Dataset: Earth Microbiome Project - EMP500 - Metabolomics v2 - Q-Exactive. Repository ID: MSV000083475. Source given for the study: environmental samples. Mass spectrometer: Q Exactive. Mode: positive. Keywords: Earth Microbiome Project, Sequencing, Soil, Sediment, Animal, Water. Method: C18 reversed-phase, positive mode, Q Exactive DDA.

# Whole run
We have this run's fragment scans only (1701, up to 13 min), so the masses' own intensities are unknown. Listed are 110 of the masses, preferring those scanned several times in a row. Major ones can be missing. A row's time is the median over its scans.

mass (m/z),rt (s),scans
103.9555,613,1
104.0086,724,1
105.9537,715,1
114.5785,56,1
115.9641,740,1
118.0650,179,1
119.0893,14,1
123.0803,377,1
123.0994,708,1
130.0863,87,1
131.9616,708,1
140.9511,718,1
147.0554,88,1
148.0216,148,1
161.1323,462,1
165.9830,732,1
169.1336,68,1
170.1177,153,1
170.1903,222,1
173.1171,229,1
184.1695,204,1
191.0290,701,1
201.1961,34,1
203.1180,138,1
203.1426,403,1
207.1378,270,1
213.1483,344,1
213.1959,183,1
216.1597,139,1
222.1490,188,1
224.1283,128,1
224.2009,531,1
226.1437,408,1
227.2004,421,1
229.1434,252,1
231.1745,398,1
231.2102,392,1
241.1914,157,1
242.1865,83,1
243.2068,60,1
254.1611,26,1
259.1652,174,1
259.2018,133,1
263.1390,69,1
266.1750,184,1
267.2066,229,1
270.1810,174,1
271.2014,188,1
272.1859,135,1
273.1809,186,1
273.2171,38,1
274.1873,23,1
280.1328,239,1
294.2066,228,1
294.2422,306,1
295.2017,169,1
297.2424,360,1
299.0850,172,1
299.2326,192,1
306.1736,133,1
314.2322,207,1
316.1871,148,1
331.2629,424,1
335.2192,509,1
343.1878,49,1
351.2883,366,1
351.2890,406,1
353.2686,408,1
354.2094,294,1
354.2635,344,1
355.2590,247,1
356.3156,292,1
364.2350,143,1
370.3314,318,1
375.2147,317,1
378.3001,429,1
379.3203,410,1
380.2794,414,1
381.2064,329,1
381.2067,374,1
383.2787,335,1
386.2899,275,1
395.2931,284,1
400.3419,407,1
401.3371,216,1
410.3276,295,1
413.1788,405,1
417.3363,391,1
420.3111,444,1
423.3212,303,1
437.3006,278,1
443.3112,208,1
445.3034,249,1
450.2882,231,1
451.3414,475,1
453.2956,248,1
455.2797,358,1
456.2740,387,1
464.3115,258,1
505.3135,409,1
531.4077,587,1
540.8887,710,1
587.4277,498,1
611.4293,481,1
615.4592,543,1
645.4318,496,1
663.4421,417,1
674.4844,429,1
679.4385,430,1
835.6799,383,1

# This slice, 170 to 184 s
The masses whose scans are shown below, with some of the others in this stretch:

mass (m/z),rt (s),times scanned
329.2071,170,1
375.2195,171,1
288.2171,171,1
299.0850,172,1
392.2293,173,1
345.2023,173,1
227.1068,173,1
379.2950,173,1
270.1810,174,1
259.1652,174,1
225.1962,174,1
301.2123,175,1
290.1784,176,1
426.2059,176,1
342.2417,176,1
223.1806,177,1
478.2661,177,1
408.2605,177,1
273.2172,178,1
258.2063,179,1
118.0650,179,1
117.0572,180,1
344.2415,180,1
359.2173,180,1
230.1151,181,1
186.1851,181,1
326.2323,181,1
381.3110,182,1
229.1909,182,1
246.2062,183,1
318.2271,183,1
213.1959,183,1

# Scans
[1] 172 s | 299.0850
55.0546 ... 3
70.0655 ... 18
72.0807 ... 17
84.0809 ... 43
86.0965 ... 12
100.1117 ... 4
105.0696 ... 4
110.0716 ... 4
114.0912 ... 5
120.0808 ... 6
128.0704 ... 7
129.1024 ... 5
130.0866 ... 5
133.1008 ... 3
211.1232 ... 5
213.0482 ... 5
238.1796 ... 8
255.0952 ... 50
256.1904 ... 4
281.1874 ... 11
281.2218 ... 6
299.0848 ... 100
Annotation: Tentative composition C16H15N2O2S+. This scan alone may not settle the call.

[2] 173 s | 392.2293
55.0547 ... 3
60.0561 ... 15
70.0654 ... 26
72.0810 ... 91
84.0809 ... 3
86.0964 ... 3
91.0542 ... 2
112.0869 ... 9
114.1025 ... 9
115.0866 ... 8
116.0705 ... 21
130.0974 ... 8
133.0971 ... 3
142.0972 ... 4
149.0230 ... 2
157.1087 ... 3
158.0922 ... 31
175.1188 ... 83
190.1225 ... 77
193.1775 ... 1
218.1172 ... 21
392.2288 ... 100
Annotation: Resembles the [M+H]+ spectrum of isoleucylarginine (CCC(C)C(N)C(=O)NC(CCCN=C(N)N)C(=O)O, m/z 288.2030); the precursor differs by +C7H4O. (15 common, 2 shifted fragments) So [M+H]+ of C19H29N5O4. The link is tentative.
Annotated peaks:
- m/z 70.0654 C4H8N+
- m/z 72.0810 C4H10N+
- m/z 84.0809 C5H10N+
- m/z 86.0964 C5H12N+
- m/z 112.0869 C5H10N3+
- m/z 114.1025 C5H12N3+
- m/z 115.0866 C5H11N2O+
- m/z 116.0705 C5H10NO2+
- m/z 130.0974 C5H12N3O+
- m/z 133.0971 C5H13N2O2+
- m/z 157.1087 C6H13N4O+
- m/z 158.0922 C6H12N3O2+
- m/z 175.1188 C6H15N4O2+
- m/z 190.1225 C12H16NO+
- m/z 392.2288 C19H30N5O4+ (precursor)

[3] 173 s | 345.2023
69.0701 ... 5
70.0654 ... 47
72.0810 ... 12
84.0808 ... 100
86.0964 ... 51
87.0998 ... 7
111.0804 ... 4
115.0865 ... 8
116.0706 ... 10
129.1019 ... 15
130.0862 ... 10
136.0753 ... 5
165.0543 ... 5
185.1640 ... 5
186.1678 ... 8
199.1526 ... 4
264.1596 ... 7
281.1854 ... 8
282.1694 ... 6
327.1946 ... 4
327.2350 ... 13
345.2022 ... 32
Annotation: Tentative composition C16H29N2O6+. This scan alone may not settle the call.
Annotated peaks:
- m/z 69.0701 C5H9+
- m/z 70.0654 C4H8N+
- m/z 72.0810 C4H10N+
- m/z 84.0808 C5H10N+
- m/z 86.0964 C5H12N+
- m/z 115.0865 C5H11N2O+
- m/z 116.0706 C5H10NO2+
- m/z 129.1019 C6H13N2O+
- m/z 130.0862 C6H12NO2+
- m/z 136.0753 C8H10NO+
- m/z 165.0543 C9H9O3+
- m/z 185.1640 C10H21N2O+
- m/z 264.1596 C15H22NO3+
- m/z 281.1854 C15H25N2O3+ loss of CH2O2 + H2O
- m/z 282.1694 C15H24NO4+ loss of CH5NO2
- m/z 345.2022 C16H29N2O6+ (precursor)

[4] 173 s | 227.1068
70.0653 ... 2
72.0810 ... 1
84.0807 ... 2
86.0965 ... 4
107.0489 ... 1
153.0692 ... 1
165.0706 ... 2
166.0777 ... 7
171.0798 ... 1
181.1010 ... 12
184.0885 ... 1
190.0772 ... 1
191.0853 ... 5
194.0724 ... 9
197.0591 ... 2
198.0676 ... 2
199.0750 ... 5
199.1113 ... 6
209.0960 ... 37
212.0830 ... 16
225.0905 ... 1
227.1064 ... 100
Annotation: The ion is C15H15O2+.
Annotated peaks:
- m/z 165.0706 C13H9+ loss of C2H6O2
- m/z 166.0777 C13H10+•
- m/z 181.1010 C14H13+ loss of CH2O2
- m/z 191.0853 C15H11+ loss of 2 H2O
- m/z 194.0724 C14H10O+•
- m/z 197.0591 C13H9O2+ loss of C2H6
- m/z 199.0750 C13H11O2+ loss of C2H4
- m/z 199.1113 C14H15O+ loss of CO
- m/z 209.0960 C15H13O+ loss of H2O
- m/z 212.0830 C14H12O2+•
- m/z 227.1064 C15H15O2+ (precursor)

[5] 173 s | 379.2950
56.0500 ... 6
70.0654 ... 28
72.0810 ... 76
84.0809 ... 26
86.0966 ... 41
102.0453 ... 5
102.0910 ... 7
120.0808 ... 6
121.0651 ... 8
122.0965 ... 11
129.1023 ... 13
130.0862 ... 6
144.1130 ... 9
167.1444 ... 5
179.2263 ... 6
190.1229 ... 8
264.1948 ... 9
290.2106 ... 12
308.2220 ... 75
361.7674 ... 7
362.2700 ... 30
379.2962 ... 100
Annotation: Tentative composition C22H39N2O3+.
Annotated peaks:
- m/z 56.0500 C3H6N+
- m/z 70.0654 C4H8N+
- m/z 72.0810 C4H10N+
- m/z 84.0809 C5H10N+
- m/z 86.0966 C5H12N+
- m/z 102.0910 C5H12NO+
- m/z 120.0808 C8H10N+
- m/z 121.0651 C8H9O+
- m/z 122.0965 C8H12N+
- m/z 129.1023 C6H13N2O+
- m/z 130.0862 C6H12NO2+
- m/z 190.1229 C12H16NO+
- m/z 264.1948 C16H26NO2+
- m/z 290.2106 C18H28NO2+ loss of C4H11NO
- m/z 308.2220 C18H30NO3+ loss of C4H9N
- m/z 379.2962 C22H39N2O3+ (precursor)

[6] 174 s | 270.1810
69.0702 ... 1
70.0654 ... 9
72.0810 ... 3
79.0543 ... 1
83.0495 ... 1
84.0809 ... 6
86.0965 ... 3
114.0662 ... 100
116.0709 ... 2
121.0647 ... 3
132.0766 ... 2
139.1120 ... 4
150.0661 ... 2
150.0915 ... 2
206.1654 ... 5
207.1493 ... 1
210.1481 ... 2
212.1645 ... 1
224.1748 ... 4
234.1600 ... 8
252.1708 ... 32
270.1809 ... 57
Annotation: The ion is C13H24N3O3+.
Annotated peaks:
- m/z 70.0654 C4H8N+
- m/z 84.0809 C5H10N+
- m/z 114.0662 C4H8N3O+
- m/z 139.1120 C9H15O+
- m/z 206.1654 C12H20N3+ loss of CH2O2 + H2O
- m/z 224.1748 C12H22N3O+ loss of CH2O2
- m/z 234.1600 C13H20N3O+ loss of 2 H2O
- m/z 252.1708 C13H22N3O2+ loss of H2O
- m/z 270.1809 C13H24N3O3+ (precursor)

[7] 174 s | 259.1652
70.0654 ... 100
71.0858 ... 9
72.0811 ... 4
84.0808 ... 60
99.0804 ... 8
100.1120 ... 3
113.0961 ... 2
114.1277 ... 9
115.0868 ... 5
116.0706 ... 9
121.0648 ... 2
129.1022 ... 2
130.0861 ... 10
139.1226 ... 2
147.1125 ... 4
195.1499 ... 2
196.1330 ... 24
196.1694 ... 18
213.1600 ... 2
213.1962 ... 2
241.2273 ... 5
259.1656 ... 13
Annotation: C12H23N2O4+; most likely C12H22N2O4 as [M+H]+. No structure assigned.
Ranked candidates for C12H22N2O4 [M+H]+:
- 21% CCCCCC(=O)C(=O)NC(CCCN)C(=O)O (in silico)
- 79% none of these
Annotated peaks:
- m/z 70.0654 C4H8N+
- m/z 71.0858 C5H11+
- m/z 84.0808 C5H10N+
- m/z 99.0804 C6H11O+
- m/z 114.1277 C7H16N+
- m/z 115.0868 C5H11N2O+
- m/z 116.0706 C5H10NO2+
- m/z 130.0861 C6H12NO2+
- m/z 196.1330 C11H18NO2+ loss of CH5NO2
- m/z 259.1656 C12H23N2O4+ (precursor)

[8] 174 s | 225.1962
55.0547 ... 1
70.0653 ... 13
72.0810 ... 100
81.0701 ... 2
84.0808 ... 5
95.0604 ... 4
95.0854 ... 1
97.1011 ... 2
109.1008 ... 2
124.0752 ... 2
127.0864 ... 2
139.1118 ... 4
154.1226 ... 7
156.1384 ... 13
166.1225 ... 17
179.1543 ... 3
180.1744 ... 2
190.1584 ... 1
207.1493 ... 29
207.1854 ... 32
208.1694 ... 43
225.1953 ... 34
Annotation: The ion is C13H25N2O+.
Annotated peaks:
- m/z 70.0653 C4H8N+
- m/z 72.0810 C4H10N+
- m/z 84.0808 C5H10N+
- m/z 95.0604 C5H7N2+
- m/z 139.1118 C9H15O+ loss of C4H10N2
- m/z 154.1226 C9H16NO+ loss of C4H9N
- m/z 156.1384 C9H18NO+ loss of C4H7N
- m/z 166.1225 C10H16NO+ loss of C3H9N
- m/z 207.1854 C13H23N2+ loss of H2O
- m/z 208.1694 C13H22NO+ loss of NH3
- m/z 225.1953 C13H25N2O+ (precursor)

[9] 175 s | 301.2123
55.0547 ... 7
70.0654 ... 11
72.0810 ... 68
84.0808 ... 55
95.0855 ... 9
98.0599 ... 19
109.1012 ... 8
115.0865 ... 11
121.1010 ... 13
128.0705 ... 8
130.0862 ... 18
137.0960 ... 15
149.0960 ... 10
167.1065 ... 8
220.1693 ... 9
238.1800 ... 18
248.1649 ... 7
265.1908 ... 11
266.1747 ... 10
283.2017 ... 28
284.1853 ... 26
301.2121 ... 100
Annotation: C15H29N2O4+; most likely C15H28N2O4 as [M+H]+. No structure assigned.
Annotated peaks:
- m/z 55.0547 C4H7+
- m/z 70.0654 C4H8N+
- m/z 72.0810 C4H10N+
- m/z 84.0808 C5H10N+
- m/z 95.0855 C7H11+
- m/z 98.0599 C5H8NO+
- m/z 109.1012 C8H13+
- m/z 115.0865 C5H11N2O+
- m/z 128.0705 C6H10NO2+
- m/z 130.0862 C6H12NO2+
- m/z 137.0960 C9H13O+
- m/z 149.0960 C10H13O+
- m/z 167.1065 C10H15O2+
- m/z 220.1693 C14H22NO+
- m/z 238.1800 C14H24NO2+ loss of CH5NO2
- m/z 248.1649 C15H22NO2+ loss of 2 H2O + NH3
- m/z 265.1908 C15H25N2O2+ loss of 2 H2O
- m/z 266.1747 C15H24NO3+ loss of H2O + NH3
- m/z 283.2017 C15H27N2O3+ loss of H2O
- m/z 284.1853 C15H26NO4+ loss of NH3
- m/z 301.2121 C15H29N2O4+ (precursor)

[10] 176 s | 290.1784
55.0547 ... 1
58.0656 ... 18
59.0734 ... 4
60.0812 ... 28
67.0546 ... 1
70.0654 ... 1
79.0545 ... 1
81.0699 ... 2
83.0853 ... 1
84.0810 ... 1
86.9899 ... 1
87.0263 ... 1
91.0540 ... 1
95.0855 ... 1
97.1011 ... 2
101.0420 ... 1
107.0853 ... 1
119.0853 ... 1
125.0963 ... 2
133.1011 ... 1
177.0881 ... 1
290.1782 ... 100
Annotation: Tentative formulas, best first: C14H28NO3S+, score 0.89. The first would be C14H27NO3S as [M+H]+. Assuming C14H28NO3S+: fragment formulas: 133.1011 C10H13+, 125.0963 C8H13O+, 107.0853 C8H11+, 97.1011 C7H13+, 91.0540 C7H7+, 81.0699 C6H9+, 67.0546 C5H7+, 60.0812 C3H10N+, 58.0656 C3H8N+. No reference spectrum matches.

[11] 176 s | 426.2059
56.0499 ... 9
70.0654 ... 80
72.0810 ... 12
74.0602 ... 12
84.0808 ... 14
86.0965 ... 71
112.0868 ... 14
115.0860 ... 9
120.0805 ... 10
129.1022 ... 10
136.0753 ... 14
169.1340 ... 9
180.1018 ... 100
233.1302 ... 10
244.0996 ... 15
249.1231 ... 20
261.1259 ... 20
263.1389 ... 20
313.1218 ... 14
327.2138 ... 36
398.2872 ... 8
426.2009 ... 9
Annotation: C20H32N3O5S+; most likely C20H31N3O5S as [M+H]+. No structure assigned.
Annotated peaks:
- m/z 56.0499 C3H6N+
- m/z 70.0654 C4H8N+
- m/z 72.0810 C4H10N+
- m/z 74.0602 C3H8NO+
- m/z 84.0808 C5H10N+
- m/z 86.0965 C5H12N+
- m/z 112.0868 C5H10N3+
- m/z 115.0860 C5H11N2O+
- m/z 120.0805 C8H10N+
- m/z 129.1022 C6H13N2O+
- m/z 136.0753 C8H10NO+
- m/z 169.1340 C9H17N2O+
- m/z 180.1018 C10H14NO2+
- m/z 244.0996 C11H18NO3S+
- m/z 249.1231 C13H17N2O3+
- m/z 263.1389 C14H19N2O3+
- m/z 313.1218 C14H21N2O4S+
- m/z 426.2009 C20H32N3O5S+ (precursor)

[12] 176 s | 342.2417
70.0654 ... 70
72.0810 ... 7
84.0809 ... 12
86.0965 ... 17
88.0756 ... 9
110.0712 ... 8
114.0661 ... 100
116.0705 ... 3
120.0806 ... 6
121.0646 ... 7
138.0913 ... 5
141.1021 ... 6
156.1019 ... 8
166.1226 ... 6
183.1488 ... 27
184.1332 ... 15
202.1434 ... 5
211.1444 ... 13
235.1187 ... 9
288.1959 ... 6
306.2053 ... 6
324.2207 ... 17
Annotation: Low-mass fragments fit 166.1226 C10H16NO+, 156.1019 C8H14NO2+, 141.1021 C7H13N2O+, 138.0913 C8H12NO+, 121.0646 C8H9O+, 120.0806 C8H10N+, 114.0661 C4H8N3O+, 110.0712 C5H8N3+, 88.0756 C4H10NO+, 86.0965 C5H12N+, 84.0809 C5H10N+, 72.0810 C4H10N+, 70.0654 C4H8N+. Formula: undetermined. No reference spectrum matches.

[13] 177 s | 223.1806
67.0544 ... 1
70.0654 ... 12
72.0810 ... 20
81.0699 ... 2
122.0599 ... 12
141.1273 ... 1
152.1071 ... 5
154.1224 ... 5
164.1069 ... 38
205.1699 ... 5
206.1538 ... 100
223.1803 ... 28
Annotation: C13H23N2O+; most likely C13H22N2O as [M+H]+. No structure assigned.
Annotated peaks:
- m/z 70.0654 C4H8N+
- m/z 72.0810 C4H10N+
- m/z 122.0599 C7H8NO+
- m/z 152.1071 C9H14NO+ loss of C4H9N
- m/z 154.1224 C9H16NO+ loss of C4H7N
- m/z 164.1069 C10H14NO+ loss of C3H9N
- m/z 205.1699 C13H21N2+ loss of H2O
- m/z 206.1538 C13H20NO+ loss of NH3
- m/z 223.1803 C13H23N2O+ (precursor)

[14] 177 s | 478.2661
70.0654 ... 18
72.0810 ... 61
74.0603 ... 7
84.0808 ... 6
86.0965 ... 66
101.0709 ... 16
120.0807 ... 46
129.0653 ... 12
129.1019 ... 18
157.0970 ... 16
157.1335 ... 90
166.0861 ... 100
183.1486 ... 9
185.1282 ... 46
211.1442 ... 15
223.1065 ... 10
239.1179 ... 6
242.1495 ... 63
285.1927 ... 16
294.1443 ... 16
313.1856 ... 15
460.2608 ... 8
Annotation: C23H36N5O6+; most likely C23H35N5O6 as [M+H]+. No structure assigned.
Ranked candidates for C23H35N5O6 [M+H]+:
- 17% CC(C)CC(NC(=O)C(C)N)C(=O)NCC(=O)NC(C)C(=O)NC(Cc1ccccc1)C(=O)O (in silico)
- 83% none of these
Annotated peaks:
- m/z 70.0654 C4H8N+
- m/z 72.0810 C4H10N+
- m/z 74.0603 C3H8NO+
- m/z 84.0808 C5H10N+
- m/z 86.0965 C5H12N+
- m/z 101.0709 C4H9N2O+
- m/z 120.0807 C8H10N+
- m/z 129.0653 C5H9N2O2+
- m/z 129.1019 C6H13N2O+
- m/z 157.0970 C7H13N2O2+
- m/z 157.1335 C8H17N2O+
- m/z 166.0861 C9H12NO2+
- m/z 183.1486 C10H19N2O+
- m/z 185.1282 C9H17N2O2+
- m/z 211.1442 C11H19N2O2+
- m/z 223.1065 C9H13N5O2+•
- m/z 239.1179 C15H15N2O+
- m/z 242.1495 C11H20N3O3+
- m/z 285.1927 C13H25N4O3+
- m/z 294.1443 C14H20N3O4+

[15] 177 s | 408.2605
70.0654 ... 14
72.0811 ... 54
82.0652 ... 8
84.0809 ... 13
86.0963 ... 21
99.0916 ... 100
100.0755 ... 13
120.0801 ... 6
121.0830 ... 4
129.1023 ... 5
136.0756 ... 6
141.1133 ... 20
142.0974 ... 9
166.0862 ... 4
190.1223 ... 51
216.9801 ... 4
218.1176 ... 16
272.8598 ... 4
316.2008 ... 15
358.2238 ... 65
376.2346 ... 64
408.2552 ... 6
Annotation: Tentative composition C20H34N5O4+.
Annotated peaks:
- m/z 70.0654 C4H8N+
- m/z 72.0811 C4H10N+
- m/z 82.0652 C5H8N+
- m/z 84.0809 C5H10N+
- m/z 86.0963 C5H12N+
- m/z 99.0916 C5H11N2+
- m/z 100.0755 C5H10NO+
- m/z 120.0801 C8H10N+
- m/z 129.1023 C6H13N2O+
- m/z 136.0756 C8H10NO+
- m/z 141.1133 C6H13N4+
- m/z 142.0974 C6H12N3O+
- m/z 166.0862 C9H12NO2+
- m/z 190.1223 C12H16NO+
- m/z 218.1176 C13H16NO2+
- m/z 316.2008 C18H26N3O2+ loss of C2H8N2O2
- m/z 358.2238 C19H28N5O2+
- m/z 376.2346 C19H30N5O3+ loss of CH4O

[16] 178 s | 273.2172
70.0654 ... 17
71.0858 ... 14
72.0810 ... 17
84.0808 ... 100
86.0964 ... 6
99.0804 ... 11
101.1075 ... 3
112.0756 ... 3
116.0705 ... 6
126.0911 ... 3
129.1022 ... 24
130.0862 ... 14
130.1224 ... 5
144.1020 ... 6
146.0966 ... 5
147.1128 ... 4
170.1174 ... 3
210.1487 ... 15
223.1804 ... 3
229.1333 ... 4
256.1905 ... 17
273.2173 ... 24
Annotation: [M+H]+ of C14H28N2O3; a weak lead is Lys-C8:0, CCCCCCCC(=O)NC(CCCCN)C(=O)O or something close to it.
Ranked candidates for C14H28N2O3 [M+H]+:
- 25% Lys-C8:0, CCCCCCCC(=O)NC(CCCCN)C(=O)O
- 20% Ornithine-C9:0, CCCCCCCCC(=O)NC(CCCN)C(=O)O
- 3% N(6)-(Octanoyl)lysine, CCCCCCCC(=O)NCCCCC(N)C(=O)O
- 52% none of these
Annotated peaks:
- m/z 70.0654 C4H8N+
- m/z 71.0858 C5H11+
- m/z 72.0810 C4H10N+
- m/z 84.0808 C5H10N+
- m/z 86.0964 C5H12N+
- m/z 99.0804 C6H11O+
- m/z 116.0705 C5H10NO2+
- m/z 129.1022 C6H13N2O+
- m/z 130.0862 C6H12NO2+
- m/z 130.1224 C7H16NO+
- m/z 144.1020 C7H14NO2+
- m/z 146.0966 C10H12N+
- m/z 147.1128 C6H15N2O2+
- m/z 210.1487 C12H20NO2+
- m/z 256.1905 C14H26NO3+ loss of NH3
- m/z 273.2173 C14H29N2O3+ (precursor)

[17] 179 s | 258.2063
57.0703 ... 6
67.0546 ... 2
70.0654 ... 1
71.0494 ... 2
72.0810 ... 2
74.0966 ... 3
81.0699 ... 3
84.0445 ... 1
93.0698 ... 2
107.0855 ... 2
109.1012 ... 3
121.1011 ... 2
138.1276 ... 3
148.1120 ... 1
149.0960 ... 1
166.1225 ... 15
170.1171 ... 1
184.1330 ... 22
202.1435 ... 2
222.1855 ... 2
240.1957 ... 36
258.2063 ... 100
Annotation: C14H28NO3+; most likely C14H27NO3 as [M+H]+. No structure assigned.
Annotated peaks:
- m/z 57.0703 C4H9+
- m/z 67.0546 C5H7+
- m/z 71.0494 C4H7O+
- m/z 72.0810 C4H10N+
- m/z 74.0966 C4H12N+
- m/z 81.0699 C6H9+
- m/z 93.0698 C7H9+
- m/z 107.0855 C8H11+
- m/z 109.1012 C8H13+
- m/z 138.1276 C9H16N+
- m/z 184.1330 C10H18NO2+ loss of C4H10O
- m/z 202.1435 C10H20NO3+ loss of C4H8
- m/z 222.1855 C14H24NO+ loss of 2 H2O
- m/z 240.1957 C14H26NO2+ loss of H2O
- m/z 258.2063 C14H28NO3+ (precursor)

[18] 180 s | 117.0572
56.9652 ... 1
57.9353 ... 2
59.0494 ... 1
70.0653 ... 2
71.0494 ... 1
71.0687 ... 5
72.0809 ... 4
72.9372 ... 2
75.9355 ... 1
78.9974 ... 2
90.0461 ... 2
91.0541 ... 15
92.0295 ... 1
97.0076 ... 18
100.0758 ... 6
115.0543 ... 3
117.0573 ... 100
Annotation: Losses from the precursor: HCN to 90.0461. Formula: undetermined. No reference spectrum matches.

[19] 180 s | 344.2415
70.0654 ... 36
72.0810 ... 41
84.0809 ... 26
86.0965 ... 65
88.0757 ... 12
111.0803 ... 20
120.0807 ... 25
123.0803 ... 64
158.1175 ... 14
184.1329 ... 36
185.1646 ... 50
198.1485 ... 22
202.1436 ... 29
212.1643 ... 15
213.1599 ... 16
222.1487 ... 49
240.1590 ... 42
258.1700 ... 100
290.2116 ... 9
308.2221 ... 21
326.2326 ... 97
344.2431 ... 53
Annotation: Low-mass fragments fit 158.1175 C8H16NO2+, 123.0803 C8H11O+, 120.0807 C8H10N+, 111.0803 C7H11O+, 88.0757 C4H10NO+, 86.0965 C5H12N+, 84.0809 C5H10N+, 72.0810 C4H10N+, 70.0654 C4H8N+. Formula: undetermined. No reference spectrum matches.

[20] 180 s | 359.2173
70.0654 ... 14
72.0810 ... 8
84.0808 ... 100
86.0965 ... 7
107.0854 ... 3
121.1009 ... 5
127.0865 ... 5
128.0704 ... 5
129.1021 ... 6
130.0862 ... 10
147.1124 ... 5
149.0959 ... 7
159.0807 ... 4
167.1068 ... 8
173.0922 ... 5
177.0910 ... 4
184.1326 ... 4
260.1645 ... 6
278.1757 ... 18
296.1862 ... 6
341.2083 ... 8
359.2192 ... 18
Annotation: C17H31N2O6+; most likely C17H30N2O6 as [M+H]+. No structure assigned.
Annotated peaks:
- m/z 70.0654 C4H8N+
- m/z 72.0810 C4H10N+
- m/z 84.0808 C5H10N+
- m/z 86.0965 C5H12N+
- m/z 127.0865 C6H11N2O+
- m/z 128.0704 C6H10NO2+
- m/z 129.1021 C6H13N2O+
- m/z 130.0862 C6H12NO2+
- m/z 147.1124 C6H15N2O2+
- m/z 149.0959 C10H13O+
- m/z 167.1068 C10H15O2+
- m/z 173.0922 C7H13N2O3+
- m/z 260.1645 C16H22NO2+
- m/z 278.1757 C16H24NO3+
- m/z 296.1862 C16H26NO4+ loss of CH5NO2
- m/z 359.2192 C17H31N2O6+ (precursor)

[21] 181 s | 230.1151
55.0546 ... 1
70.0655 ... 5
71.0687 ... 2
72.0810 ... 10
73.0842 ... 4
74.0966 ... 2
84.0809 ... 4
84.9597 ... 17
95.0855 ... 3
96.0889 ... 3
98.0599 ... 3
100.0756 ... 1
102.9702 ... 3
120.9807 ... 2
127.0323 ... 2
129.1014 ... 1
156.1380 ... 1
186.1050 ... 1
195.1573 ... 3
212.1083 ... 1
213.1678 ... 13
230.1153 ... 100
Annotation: Tentative composition C12H17NNaO2+. Another ion of the same compound would help confirm this.

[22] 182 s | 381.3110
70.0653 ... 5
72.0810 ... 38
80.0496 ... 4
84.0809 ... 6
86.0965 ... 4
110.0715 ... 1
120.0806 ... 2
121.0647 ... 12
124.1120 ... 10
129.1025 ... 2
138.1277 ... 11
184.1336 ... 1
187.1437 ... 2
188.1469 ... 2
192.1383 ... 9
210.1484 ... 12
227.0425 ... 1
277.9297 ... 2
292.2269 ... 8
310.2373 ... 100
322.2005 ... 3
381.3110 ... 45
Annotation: The ion is C22H41N2O3+.
Annotated peaks:
- m/z 70.0653 C4H8N+
- m/z 72.0810 C4H10N+
- m/z 84.0809 C5H10N+
- m/z 86.0965 C5H12N+
- m/z 121.0647 C8H9O+
- m/z 124.1120 C8H14N+
- m/z 138.1277 C9H16N+
- m/z 192.1383 C12H18NO+
- m/z 210.1484 C12H20NO2+
- m/z 292.2269 C18H30NO2+ loss of C4H11NO
- m/z 310.2373 C18H32NO3+ loss of C4H9N
- m/z 381.3110 C22H41N2O3+ (precursor)

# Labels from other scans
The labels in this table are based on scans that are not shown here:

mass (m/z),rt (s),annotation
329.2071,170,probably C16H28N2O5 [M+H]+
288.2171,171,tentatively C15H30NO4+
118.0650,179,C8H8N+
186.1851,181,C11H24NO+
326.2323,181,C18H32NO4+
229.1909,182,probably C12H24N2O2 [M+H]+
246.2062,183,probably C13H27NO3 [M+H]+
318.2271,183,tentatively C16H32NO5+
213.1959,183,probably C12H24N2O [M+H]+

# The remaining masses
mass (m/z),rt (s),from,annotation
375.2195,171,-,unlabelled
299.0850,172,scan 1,tentatively C16H15N2O2S+
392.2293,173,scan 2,probably C19H29N5O4 [M+H]+
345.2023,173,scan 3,tentatively C16H29N2O6+
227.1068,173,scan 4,C15H15O2+
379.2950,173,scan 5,tentatively C22H39N2O3+
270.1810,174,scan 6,C13H24N3O3+
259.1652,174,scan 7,probably C12H22N2O4 [M+H]+
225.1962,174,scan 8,C13H25N2O+
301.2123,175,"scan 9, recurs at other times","probably C15H28N2O4 [M+H]+ (perhaps background, or a peak's tail)"
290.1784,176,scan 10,unlabelled
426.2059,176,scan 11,probably C20H31N3O5S [M+H]+
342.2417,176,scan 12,unlabelled
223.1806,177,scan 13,probably C13H22N2O [M+H]+
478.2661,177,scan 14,probably C23H35N5O6 [M+H]+
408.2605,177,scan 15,tentatively C20H34N5O4+
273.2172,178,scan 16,"tentatively Lys-C8:0 or an isomer, C14H28N2O3 [M+H]+"
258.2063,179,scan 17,probably C14H27NO3 [M+H]+
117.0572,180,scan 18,unlabelled
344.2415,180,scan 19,unlabelled
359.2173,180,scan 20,probably C17H30N2O6 [M+H]+
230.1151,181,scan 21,tentatively C12H17NNaO2+
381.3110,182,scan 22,C22H41N2O3+